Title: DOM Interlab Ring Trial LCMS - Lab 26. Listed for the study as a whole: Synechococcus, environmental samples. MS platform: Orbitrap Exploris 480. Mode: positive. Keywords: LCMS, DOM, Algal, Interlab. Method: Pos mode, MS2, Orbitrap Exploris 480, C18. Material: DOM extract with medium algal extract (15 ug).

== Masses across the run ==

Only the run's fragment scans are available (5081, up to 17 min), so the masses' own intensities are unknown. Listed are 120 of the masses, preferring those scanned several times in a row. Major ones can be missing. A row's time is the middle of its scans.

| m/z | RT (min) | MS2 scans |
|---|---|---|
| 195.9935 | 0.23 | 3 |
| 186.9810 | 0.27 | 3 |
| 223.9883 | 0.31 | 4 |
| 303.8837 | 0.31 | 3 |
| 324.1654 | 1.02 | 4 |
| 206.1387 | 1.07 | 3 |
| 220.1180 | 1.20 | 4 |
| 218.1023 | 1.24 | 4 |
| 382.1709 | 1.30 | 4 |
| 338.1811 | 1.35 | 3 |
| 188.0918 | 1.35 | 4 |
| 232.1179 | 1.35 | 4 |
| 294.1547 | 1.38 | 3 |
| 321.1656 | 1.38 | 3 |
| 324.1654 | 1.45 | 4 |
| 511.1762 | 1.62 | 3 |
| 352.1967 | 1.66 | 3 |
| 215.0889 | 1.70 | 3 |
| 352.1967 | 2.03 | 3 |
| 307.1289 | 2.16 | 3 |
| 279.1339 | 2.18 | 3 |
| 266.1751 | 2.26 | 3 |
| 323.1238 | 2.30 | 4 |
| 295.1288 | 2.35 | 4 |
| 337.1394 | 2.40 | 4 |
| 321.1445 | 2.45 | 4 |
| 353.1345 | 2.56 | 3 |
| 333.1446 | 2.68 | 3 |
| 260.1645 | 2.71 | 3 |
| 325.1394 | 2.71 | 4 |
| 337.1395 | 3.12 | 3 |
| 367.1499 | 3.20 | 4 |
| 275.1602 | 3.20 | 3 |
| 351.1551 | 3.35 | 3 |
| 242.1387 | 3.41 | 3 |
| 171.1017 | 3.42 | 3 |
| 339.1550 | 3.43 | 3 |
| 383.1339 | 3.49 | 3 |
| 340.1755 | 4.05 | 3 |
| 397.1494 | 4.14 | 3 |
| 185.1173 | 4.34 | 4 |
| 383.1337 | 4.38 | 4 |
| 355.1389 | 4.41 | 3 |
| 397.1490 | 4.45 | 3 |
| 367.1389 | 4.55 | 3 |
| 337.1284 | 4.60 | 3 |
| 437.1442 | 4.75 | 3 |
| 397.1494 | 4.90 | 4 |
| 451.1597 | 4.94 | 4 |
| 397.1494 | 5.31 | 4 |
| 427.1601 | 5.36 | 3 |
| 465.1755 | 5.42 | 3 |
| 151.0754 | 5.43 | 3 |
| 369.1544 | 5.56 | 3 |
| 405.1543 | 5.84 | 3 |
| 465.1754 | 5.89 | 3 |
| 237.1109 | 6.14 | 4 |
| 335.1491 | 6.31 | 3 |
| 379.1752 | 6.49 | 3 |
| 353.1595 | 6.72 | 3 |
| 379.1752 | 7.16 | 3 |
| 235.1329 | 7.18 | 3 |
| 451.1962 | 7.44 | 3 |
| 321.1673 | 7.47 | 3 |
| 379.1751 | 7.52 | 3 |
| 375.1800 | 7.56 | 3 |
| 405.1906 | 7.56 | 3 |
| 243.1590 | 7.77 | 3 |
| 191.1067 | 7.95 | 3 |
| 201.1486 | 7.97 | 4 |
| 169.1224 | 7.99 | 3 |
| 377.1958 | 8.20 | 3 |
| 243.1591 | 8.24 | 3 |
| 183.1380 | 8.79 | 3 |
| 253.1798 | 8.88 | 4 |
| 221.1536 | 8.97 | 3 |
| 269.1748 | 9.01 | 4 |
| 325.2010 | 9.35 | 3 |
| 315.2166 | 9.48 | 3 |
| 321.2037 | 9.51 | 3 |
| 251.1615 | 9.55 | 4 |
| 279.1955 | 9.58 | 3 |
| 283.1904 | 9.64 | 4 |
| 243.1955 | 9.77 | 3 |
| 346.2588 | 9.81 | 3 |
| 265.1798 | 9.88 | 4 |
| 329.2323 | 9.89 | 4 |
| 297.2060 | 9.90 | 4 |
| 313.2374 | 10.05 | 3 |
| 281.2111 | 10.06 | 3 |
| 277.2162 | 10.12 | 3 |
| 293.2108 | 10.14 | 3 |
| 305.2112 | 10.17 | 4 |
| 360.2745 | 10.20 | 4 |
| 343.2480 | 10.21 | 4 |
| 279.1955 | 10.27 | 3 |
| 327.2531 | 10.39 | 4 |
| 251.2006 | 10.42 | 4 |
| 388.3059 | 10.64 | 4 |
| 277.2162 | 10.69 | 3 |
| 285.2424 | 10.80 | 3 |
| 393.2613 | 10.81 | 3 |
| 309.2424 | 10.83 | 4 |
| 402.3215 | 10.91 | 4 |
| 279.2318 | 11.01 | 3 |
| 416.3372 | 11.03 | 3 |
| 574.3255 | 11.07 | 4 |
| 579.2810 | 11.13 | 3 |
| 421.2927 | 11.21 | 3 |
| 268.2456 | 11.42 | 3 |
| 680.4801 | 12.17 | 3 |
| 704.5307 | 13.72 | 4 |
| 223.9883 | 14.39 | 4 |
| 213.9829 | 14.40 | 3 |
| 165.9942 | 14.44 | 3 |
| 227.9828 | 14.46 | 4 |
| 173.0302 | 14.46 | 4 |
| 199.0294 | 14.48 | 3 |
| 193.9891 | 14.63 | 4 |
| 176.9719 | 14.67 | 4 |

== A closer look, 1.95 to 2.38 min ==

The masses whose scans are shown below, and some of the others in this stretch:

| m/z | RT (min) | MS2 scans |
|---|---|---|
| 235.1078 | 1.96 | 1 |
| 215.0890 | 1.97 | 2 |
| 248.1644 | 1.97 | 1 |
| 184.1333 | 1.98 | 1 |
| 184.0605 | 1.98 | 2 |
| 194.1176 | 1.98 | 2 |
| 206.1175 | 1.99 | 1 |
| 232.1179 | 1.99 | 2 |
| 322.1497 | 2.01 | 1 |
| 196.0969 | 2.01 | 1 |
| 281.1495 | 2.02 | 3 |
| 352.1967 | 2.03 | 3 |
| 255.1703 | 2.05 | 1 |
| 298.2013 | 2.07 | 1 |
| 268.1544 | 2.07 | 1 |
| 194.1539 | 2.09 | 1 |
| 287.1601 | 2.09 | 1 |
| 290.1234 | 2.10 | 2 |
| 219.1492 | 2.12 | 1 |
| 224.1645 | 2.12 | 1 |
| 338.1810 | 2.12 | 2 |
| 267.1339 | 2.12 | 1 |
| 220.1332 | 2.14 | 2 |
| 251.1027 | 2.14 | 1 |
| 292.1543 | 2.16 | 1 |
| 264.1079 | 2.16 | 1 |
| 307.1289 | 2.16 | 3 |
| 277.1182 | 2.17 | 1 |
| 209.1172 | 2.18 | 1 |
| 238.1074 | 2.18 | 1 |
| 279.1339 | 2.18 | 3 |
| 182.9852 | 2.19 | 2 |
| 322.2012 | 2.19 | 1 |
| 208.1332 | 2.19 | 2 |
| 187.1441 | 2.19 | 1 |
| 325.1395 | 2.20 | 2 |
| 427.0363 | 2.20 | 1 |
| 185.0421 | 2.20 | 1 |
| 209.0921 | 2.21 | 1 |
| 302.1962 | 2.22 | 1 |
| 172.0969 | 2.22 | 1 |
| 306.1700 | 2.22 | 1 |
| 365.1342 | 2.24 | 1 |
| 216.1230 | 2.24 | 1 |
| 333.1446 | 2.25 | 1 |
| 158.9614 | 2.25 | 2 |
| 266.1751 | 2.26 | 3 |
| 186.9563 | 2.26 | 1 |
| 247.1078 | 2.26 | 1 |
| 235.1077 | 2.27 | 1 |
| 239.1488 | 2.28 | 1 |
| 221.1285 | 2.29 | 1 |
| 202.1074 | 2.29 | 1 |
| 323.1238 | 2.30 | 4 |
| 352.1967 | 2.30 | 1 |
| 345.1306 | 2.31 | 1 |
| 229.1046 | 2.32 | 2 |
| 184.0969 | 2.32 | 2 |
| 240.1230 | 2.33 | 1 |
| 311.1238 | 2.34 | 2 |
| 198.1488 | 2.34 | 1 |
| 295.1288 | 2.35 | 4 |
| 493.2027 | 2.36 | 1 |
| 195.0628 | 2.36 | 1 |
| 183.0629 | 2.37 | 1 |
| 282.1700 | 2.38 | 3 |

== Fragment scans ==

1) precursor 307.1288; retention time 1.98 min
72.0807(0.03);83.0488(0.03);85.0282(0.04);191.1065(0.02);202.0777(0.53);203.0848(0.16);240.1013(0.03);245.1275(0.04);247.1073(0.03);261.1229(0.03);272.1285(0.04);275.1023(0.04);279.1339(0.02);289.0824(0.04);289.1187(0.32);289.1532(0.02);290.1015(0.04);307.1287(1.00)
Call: Tentative composition C15H19N2O5+. The call may need more than this one scan.

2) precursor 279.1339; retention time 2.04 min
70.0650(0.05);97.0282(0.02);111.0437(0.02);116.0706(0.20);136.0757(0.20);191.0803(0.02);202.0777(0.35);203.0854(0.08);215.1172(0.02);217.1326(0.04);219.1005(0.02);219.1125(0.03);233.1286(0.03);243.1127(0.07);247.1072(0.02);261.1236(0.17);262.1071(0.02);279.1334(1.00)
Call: Tentative composition C14H19N2O4+. Estimated probability 0.54. Class: Carboxylic acids and derivatives.
Peak assignments: m/z 279.1334 C14H19N2O4+ (precursor) | m/z 262.1071 C14H16NO4+ | m/z 261.1236 C14H17N2O3+ | m/z 247.1072 C13H15N2O3+ | m/z 243.1127 C14H15N2O2+ | m/z 233.1286 C13H17N2O2+ | m/z 219.1125 C12H15N2O2+ | m/z 217.1326 C13H17N2O+ | m/z 215.1172 C13H15N2O+ | m/z 136.0757 C8H10NO+ | m/z 116.0706 C5H10NO2+ | m/z 111.0437 C6H7O2+ | m/z 97.0282 C5H5O2+ | m/z 70.0650 C4H8N+
Possible structures for C14H18N2O4 [M+H]+ (probability): tyrosyl-proline, NC(Cc1ccc(O)cc1)C(=O)N1CCCC1C(=O)O (0.10) | not listed (0.90)

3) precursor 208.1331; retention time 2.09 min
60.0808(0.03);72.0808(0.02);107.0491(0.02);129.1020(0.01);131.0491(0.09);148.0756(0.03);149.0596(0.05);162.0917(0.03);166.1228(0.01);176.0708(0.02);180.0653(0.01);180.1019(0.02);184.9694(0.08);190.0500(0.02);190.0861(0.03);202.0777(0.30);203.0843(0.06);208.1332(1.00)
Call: Tentative composition C12H18NO2+. The call may need more than this one scan.

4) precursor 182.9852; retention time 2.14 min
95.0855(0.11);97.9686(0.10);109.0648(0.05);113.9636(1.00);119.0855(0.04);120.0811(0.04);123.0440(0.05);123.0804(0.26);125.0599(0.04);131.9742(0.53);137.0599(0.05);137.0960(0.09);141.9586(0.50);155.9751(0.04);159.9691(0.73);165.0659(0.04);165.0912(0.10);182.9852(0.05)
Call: Likely inorganic or metal-containing ion. This scan alone may not settle the call. Estimated probability 0.78.

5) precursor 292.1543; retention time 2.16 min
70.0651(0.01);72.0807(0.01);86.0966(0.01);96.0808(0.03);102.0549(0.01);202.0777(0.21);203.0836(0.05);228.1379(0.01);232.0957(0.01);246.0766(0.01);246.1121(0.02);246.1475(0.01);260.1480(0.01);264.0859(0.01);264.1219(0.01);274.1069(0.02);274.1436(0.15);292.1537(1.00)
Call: C16H22NO4+; most likely C16H21NO4 as [M+H]+. No structure assigned. Estimated probability 0.78.
Peak assignments: m/z 292.1537 C16H22NO4+ (precursor) | m/z 274.1436 C16H20NO3+ | m/z 246.1121 C14H16NO3+ | m/z 228.1379 C15H18NO+ | m/z 102.0549 C4H8NO2+ | m/z 96.0808 C6H10N+ | m/z 70.0651 C4H8N+
Possible structures for C16H21NO4 [M+H]+ (probability): O=C1CC2CC3C(=O)C4(O)N5CCCC13C4(C2)C(O)CC5 (0.08) | O=C1C=C2C(O)(CCCN3CCC4=CCC(O)CC423)CO1 (0.05) | not listed (0.87)

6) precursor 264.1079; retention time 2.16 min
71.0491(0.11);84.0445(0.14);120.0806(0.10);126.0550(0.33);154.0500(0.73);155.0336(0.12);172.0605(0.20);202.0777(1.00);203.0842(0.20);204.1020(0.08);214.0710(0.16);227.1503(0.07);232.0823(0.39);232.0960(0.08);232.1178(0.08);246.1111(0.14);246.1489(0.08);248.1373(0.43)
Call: Tentative composition C10H18NO7+. Estimated probability 0.51.
Peak assignments: m/z 232.0823 C9H14NO6+ | m/z 214.0710 C9H12NO5+ | m/z 172.0605 C7H10NO4+ | m/z 155.0336 C7H7O4+ | m/z 154.0500 C7H8NO3+ | m/z 126.0550 C6H8NO2+ | m/z 120.0806 C8H10N+ | m/z 84.0445 C4H6NO+ | m/z 71.0491 C4H7O+

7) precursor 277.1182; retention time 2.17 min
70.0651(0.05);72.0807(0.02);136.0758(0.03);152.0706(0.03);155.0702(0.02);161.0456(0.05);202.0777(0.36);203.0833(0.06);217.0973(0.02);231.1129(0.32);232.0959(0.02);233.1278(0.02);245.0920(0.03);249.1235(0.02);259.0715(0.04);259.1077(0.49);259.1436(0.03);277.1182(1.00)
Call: C14H17N2O4+; most likely C14H16N2O4 as [M+H]+. No structure assigned. This scan alone may not settle the call. Estimated probability 0.73.
Peak assignments: m/z 277.1182 C14H17N2O4+ (precursor) | m/z 259.1077 C14H15N2O3+ | m/z 249.1235 C13H17N2O3+ | m/z 245.0920 C13H13N2O3+ | m/z 233.1278 C13H17N2O2+ | m/z 231.1129 C13H15N2O2+ | m/z 217.0973 C12H13N2O2+ | m/z 152.0706 C8H10NO2+ | m/z 136.0758 C8H10NO+ | m/z 70.0651 C4H8N+

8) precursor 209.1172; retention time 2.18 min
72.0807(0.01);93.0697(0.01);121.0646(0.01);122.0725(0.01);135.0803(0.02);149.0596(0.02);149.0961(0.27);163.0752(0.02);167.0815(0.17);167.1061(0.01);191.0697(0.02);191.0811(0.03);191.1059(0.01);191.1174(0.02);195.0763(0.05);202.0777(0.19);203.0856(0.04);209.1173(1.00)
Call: C12H17O3+; most likely C12H16O3 as [M+H]+. No structure assigned.

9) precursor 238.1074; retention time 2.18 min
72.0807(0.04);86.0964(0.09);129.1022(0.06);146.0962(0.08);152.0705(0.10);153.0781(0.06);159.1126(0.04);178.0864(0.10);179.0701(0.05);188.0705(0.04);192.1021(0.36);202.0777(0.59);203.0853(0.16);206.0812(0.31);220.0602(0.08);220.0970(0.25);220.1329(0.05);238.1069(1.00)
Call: Composition C12H16NO4+; not identified further. Estimated probability 0.98.
Peak assignments: m/z 238.1069 C12H16NO4+ (precursor) | m/z 220.0970 C12H14NO3+ | m/z 206.0812 C11H12NO3+ | m/z 192.1021 C11H14NO2+ | m/z 188.0705 C11H10NO2+ | m/z 179.0701 C10H11O3+ | m/z 178.0864 C10H12NO2+ | m/z 152.0705 C8H10NO2+ | m/z 146.0962 C10H12N+ | m/z 86.0964 C5H12N+ | m/z 72.0807 C4H10N+

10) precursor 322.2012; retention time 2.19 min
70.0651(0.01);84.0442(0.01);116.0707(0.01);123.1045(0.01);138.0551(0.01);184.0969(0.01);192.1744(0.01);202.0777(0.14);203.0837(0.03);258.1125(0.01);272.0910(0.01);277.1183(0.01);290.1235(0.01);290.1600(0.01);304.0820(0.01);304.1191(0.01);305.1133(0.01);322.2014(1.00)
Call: Small ions: 138.0551 C7H8NO2+, 84.0442 C4H6NO+, 70.0651 C4H8N+. No formula scored well. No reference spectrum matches.

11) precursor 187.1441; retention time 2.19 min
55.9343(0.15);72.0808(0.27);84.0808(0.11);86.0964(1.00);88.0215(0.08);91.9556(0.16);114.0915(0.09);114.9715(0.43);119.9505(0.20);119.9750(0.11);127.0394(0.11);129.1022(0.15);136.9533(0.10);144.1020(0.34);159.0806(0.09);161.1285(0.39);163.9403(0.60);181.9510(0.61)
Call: Tentative composition C9H19N2O2+. Possibly formed in the source.

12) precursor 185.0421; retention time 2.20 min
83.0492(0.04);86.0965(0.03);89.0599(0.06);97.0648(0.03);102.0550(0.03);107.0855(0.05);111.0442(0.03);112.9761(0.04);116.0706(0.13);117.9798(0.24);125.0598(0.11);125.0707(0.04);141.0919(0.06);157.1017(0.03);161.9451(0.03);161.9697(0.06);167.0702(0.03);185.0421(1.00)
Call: Small ions: 89.0599 C4H9O2+, 83.0492 C5H7O+. Often a marker: 89.0599 (polyethylene glycol unit); isomers are possible. No formula scored well. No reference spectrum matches.

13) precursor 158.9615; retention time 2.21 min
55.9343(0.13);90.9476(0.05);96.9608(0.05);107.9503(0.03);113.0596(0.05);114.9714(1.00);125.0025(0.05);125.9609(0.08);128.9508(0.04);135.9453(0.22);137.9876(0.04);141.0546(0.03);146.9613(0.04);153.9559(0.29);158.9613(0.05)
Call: Likely salt cluster ion. Estimated probability 0.80.

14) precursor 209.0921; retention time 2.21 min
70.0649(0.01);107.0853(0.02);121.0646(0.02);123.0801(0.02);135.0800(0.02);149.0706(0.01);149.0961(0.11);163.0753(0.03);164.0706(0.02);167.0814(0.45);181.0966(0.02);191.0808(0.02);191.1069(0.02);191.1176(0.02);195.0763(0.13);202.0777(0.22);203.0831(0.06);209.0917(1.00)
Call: Tentative composition C10H13N2O3+. Estimated probability 0.80.
Peak assignments: m/z 209.0917 C10H13N2O3+ (precursor) | m/z 195.0763 C9H11N2O3+ | m/z 191.0808 C10H11N2O2+ | m/z 167.0814 C8H11N2O2+ | m/z 123.0801 C8H11O+ | m/z 121.0646 C8H9O+ | m/z 107.0853 C8H11+

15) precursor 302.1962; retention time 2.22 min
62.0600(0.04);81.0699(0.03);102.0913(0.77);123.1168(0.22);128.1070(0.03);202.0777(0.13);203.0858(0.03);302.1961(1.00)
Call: [M+H]+ of C15H27NO5; best candidate, uncertain: CC1(C)CC(OC(=O)CCC(=O)O)CC(C)(C)N1CCO. Estimated probability 0.64.
Peak assignments: m/z 302.1961 C15H28NO5+ (precursor) | m/z 123.1168 C9H15+ | m/z 102.0913 C5H12NO+ | m/z 81.0699 C6H9+ | m/z 62.0600 C2H8NO+
Possible structures for C15H27NO5 [M+H]+ (probability): CC1(C)CC(OC(=O)CCC(=O)O)CC(C)(C)N1CCO (0.64) | CC1(C)CC(O)CC(C)(C)N1CCOC(=O)CCC(=O)O (0.05) | CCON1C(C)(C)CC(OC(=O)CCC(=O)O)CC1(C)C (0.04) | CC(O)N1C(C)(C)CC(OC(=O)CCC(=O)O)CC1(C)C (0.03) | not listed (0.24)

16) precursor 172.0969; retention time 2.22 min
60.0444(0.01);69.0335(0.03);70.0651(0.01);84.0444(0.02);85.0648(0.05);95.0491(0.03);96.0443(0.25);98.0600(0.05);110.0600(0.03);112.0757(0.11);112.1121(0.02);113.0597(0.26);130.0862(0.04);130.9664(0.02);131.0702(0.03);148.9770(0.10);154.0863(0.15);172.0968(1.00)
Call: Composition C8H14NO3+; not identified further. Estimated probability 0.99.
Peak assignments: m/z 172.0968 C8H14NO3+ (precursor) | m/z 154.0863 C8H12NO2+ | m/z 131.0702 C6H11O3+ | m/z 130.0862 C6H12NO2+ | m/z 113.0597 C6H9O2+ | m/z 112.0757 C6H10NO+ | m/z 110.0600 C6H8NO+ | m/z 98.0600 C5H8NO+ | m/z 96.0443 C5H6NO+ | m/z 95.0491 C6H7O+ | m/z 85.0648 C5H9O+ | m/z 84.0444 C4H6NO+ | m/z 70.0651 C4H8N+ | m/z 69.0335 C4H5O+ | m/z 60.0444 C2H6NO+

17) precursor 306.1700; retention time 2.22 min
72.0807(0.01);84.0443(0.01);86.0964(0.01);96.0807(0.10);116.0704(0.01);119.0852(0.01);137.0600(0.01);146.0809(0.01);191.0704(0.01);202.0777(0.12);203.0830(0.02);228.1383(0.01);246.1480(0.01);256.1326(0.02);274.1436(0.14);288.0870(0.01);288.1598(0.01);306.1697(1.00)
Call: C17H24NO4+; most likely C17H23NO4 as [M+H]+. No structure assigned. Estimated probability 0.84.
Peak assignments: m/z 306.1697 C17H24NO4+ (precursor) | m/z 288.1598 C17H22NO3+ | m/z 274.1436 C16H20NO3+ | m/z 256.1326 C16H18NO2+ | m/z 246.1480 C15H20NO2+ | m/z 228.1383 C15H18NO+ | m/z 191.0704 C11H11O3+ | m/z 146.0809 C6H12NO3+ | m/z 119.0852 C9H11+ | m/z 116.0704 C5H10NO2+ | m/z 96.0807 C6H10N+ | m/z 86.0964 C5H12N+ | m/z 84.0443 C4H6NO+ | m/z 72.0807 C4H10N+

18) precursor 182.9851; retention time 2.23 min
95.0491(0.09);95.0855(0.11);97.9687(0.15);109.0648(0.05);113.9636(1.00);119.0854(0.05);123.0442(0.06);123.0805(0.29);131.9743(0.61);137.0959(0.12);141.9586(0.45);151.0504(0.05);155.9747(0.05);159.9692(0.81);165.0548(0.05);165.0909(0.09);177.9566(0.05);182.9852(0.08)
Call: Likely inorganic or metal-containing ion. This scan alone may not settle the call. Estimated probability 0.78.

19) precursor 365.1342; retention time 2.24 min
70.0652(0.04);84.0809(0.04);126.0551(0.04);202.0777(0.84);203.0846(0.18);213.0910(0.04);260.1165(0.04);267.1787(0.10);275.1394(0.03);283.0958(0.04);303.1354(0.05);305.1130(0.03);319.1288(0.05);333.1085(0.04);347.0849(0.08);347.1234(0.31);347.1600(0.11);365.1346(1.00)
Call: Ion C17H21N2O7+; neutral C17H20N2O7, RDBE 9; structure open.
Peak assignments: m/z 365.1346 C17H21N2O7+ (precursor) | m/z 347.1234 C17H19N2O6+ | m/z 333.1085 C16H17N2O6+ | m/z 319.1288 C16H19N2O5+ | m/z 305.1130 C15H17N2O5+ | m/z 275.1394 C15H19N2O3+ | m/z 213.0910 C14H13O2+ | m/z 126.0551 C6H8NO2+ | m/z 84.0809 C5H10N+ | m/z 70.0652 C4H8N+

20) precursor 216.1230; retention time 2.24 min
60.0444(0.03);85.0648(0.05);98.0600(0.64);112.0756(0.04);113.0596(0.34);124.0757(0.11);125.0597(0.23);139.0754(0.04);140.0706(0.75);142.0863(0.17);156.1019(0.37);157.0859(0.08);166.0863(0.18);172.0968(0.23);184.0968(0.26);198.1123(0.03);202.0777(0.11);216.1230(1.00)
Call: Composition C10H18NO4+; not identified further. Estimated probability 1.00.
Peak assignments: m/z 216.1230 C10H18NO4+ (precursor) | m/z 198.1123 C10H16NO3+ | m/z 184.0968 C9H14NO3+ | m/z 172.0968 C8H14NO3+ | m/z 166.0863 C9H12NO2+ | m/z 157.0859 C8H13O3+ | m/z 156.1019 C8H14NO2+ | m/z 142.0863 C7H12NO2+ | m/z 140.0706 C7H10NO2+ | m/z 139.0754 C8H11O2+ | m/z 125.0597 C7H9O2+ | m/z 124.0757 C7H10NO+ | m/z 113.0596 C6H9O2+ | m/z 112.0756 C6H10NO+ | m/z 98.0600 C5H8NO+ | m/z 85.0648 C5H9O+ | m/z 60.0444 C2H6NO+

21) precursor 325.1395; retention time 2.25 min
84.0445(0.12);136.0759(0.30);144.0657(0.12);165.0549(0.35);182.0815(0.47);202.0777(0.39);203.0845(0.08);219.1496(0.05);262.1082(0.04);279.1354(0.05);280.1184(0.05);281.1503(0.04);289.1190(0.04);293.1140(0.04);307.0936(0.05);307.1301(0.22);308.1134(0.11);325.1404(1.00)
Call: C15H21N2O6+; most likely C15H20N2O6 as [M+H]+. No structure assigned. Estimated probability 0.93.
Peak assignments: m/z 325.1404 C15H21N2O6+ (precursor) | m/z 308.1134 C15H18NO6+ | m/z 293.1140 C14H17N2O5+ | m/z 289.1190 C15H17N2O4+ | m/z 281.1503 C14H21N2O4+ | m/z 280.1184 C14H18NO5+ | m/z 262.1082 C14H16NO4+ | m/z 219.1496 C13H19N2O+ | m/z 182.0815 C9H12NO3+ | m/z 165.0549 C9H9O3+ | m/z 144.0657 C6H10NO3+ | m/z 136.0759 C8H10NO+ | m/z 84.0445 C4H6NO+
Possible structures for C15H20N2O6 [M+H]+ (probability): COC(=O)C(N)CCC(=O)NC(Cc1ccc(O)cc1)C(=O)O (in silico) (0.09) | NC(CCCC(=O)NC(Cc1ccc(O)cc1)C(=O)O)C(=O)O (in silico) (0.04) | not listed (0.87)

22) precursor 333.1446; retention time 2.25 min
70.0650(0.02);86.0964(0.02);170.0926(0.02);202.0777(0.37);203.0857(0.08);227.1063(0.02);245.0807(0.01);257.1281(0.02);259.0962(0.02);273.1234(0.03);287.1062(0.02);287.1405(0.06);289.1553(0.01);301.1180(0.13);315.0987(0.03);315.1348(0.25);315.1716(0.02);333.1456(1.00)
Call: Tentative composition C17H21N2O5+. Estimated probability 0.75.
Peak assignments: m/z 333.1456 C17H21N2O5+ (precursor) | m/z 315.1348 C17H19N2O4+ | m/z 301.1180 C16H17N2O4+ | m/z 289.1553 C16H21N2O3+ | m/z 273.1234 C15H17N2O3+ | m/z 259.0962 C15H15O4+ | m/z 257.1281 C15H17N2O2+ | m/z 245.0807 C14H13O4+ | m/z 227.1063 C15H15O2+ | m/z 86.0964 C5H12N+ | m/z 70.0650 C4H8N+

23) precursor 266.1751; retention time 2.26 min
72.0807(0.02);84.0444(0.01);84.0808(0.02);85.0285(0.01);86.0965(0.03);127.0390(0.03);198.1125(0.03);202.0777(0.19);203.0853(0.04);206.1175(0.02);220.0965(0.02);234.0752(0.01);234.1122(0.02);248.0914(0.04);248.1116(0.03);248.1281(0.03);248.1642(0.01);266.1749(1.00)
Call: Tentative composition C15H24NO3+. The call may need more than this one scan.

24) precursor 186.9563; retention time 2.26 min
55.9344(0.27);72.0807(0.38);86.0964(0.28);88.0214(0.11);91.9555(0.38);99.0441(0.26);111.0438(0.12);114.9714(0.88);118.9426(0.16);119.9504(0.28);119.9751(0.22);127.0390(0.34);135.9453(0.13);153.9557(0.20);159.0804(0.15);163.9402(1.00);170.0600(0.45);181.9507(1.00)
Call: No formula scored well. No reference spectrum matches.

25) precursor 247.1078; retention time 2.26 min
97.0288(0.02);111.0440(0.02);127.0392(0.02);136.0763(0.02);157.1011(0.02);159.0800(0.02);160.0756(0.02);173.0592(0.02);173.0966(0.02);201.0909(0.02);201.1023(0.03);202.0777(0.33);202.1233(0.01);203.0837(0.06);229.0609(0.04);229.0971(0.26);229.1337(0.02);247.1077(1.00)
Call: Tentative composition C13H15N2O3+.

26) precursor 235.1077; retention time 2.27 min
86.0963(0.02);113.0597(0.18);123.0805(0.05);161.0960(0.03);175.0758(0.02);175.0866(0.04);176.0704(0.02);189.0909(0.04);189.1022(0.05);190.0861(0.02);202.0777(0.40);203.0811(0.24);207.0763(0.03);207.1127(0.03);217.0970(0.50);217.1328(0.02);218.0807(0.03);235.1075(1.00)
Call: C12H15N2O3+; most likely C12H14N2O3 as [M+H]+. No structure assigned. Estimated probability 0.84.
Peak assignments: m/z 235.1075 C12H15N2O3+ (precursor) | m/z 218.0807 C12H12NO3+ | m/z 217.0970 C12H13N2O2+ | m/z 207.1127 C11H15N2O2+ | m/z 207.0763 C10H11N2O3+ | m/z 190.0861 C11H12NO2+ | m/z 189.1022 C11H13N2O+ | m/z 176.0704 C10H10NO2+ | m/z 175.0866 C10H11N2O+ | m/z 175.0758 C11H11O2+ | m/z 161.0960 C11H13O+ | m/z 123.0805 C8H11O+ | m/z 113.0597 C6H9O2+

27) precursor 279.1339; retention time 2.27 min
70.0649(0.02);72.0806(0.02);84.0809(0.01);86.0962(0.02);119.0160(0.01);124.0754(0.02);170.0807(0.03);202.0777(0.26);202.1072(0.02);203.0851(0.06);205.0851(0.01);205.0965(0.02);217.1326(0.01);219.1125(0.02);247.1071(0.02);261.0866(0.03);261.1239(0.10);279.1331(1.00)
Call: Composition C14H19N2O4+; not identified further. This ion alone may not settle the call.

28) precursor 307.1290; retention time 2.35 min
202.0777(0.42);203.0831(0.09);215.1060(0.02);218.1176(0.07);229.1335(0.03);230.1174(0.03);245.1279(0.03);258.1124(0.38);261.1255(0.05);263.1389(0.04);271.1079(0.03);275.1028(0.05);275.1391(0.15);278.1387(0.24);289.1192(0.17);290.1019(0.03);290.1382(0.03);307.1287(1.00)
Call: Elutes with scan 21, and the two masses fit one molecule, C15H20N2O6, as [M+H]+ there and [M+H-H2O]+ here. So this ion is probably C15H19N2O5+.

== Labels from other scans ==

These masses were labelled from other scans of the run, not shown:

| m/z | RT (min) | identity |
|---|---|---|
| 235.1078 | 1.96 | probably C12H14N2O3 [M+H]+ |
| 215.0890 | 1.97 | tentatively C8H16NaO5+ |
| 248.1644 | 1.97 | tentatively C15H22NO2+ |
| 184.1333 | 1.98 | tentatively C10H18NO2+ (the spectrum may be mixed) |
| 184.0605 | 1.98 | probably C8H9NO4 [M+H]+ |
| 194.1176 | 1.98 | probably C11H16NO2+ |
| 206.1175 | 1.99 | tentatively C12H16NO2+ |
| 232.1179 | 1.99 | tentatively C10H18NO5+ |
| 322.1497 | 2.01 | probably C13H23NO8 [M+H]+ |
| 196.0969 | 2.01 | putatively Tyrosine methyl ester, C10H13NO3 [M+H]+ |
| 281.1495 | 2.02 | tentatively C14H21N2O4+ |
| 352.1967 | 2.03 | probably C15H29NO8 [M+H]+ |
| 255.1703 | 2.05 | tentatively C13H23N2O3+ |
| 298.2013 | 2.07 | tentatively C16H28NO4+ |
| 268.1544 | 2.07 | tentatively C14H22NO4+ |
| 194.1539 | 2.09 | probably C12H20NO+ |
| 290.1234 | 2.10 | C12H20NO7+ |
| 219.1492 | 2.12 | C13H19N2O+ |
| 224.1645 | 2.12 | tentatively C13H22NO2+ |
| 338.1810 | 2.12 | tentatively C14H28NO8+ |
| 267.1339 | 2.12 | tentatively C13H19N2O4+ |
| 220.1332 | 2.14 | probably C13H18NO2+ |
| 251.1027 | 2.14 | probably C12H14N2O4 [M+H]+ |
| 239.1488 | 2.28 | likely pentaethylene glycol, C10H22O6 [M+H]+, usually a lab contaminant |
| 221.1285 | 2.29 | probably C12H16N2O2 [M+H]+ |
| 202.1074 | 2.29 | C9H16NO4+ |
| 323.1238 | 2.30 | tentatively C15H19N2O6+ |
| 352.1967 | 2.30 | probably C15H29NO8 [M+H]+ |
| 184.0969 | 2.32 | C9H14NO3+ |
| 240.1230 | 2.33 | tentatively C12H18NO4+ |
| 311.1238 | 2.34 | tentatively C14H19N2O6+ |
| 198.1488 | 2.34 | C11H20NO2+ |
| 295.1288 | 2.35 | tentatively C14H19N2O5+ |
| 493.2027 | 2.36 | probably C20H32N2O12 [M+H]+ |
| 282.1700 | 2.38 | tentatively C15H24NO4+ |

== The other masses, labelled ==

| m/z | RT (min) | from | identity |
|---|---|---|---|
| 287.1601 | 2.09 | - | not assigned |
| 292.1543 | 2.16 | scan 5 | probably C16H21NO4 [M+H]+ |
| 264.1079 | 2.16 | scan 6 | tentatively C10H18NO7+ |
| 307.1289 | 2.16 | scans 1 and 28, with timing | probably [M+H-H2O]+ of the molecule that gives 325.1395 (C15H20N2O6) |
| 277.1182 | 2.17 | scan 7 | probably C14H16N2O4 [M+H]+ |
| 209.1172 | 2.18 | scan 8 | probably C12H16O3 [M+H]+ |
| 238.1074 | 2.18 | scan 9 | C12H16NO4+ |
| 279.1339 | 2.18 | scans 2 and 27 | tentatively C14H19N2O4+ |
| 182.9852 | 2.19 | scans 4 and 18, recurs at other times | probably an inorganic or metal-containing ion (perhaps background, or a peak's tail) |
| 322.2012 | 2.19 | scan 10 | not assigned |
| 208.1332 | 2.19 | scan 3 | tentatively C12H18NO2+ |
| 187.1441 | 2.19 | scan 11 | tentatively C9H19N2O2+ |
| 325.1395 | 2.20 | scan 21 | probably C15H20N2O6 [M+H]+ |
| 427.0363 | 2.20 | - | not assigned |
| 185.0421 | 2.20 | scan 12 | not assigned |
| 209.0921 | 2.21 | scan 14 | tentatively C10H13N2O3+ |
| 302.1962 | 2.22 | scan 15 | tentatively CC1(C)CC(OC(=O)CCC(=O)O)CC(C)(C)N1CCO, C15H27NO5 [M+H]+, usually a lab contaminant |
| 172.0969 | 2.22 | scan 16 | C8H14NO3+ |
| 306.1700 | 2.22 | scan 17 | probably C17H23NO4 [M+H]+ |
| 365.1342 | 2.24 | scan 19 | C17H21N2O7+ |
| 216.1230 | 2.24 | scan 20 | C10H18NO4+ |
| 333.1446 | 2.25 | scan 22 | tentatively C17H21N2O5+ |
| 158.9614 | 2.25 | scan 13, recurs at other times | probably a salt cluster ion (perhaps background, or a peak's tail) |
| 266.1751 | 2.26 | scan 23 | tentatively C15H24NO3+ |
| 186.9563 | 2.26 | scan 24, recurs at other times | not assigned (perhaps background, or a peak's tail) |
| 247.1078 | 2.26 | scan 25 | tentatively C13H15N2O3+ |
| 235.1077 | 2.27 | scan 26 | probably C12H14N2O3 [M+H]+ |
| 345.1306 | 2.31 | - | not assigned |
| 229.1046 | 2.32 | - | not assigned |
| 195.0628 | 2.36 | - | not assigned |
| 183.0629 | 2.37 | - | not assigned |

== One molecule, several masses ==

- At 2.20 min, 2 masses probably come from one molecule, C15H20N2O6: 325.1395 [M+H]+ and 307.1289 [M+H-H2O]+.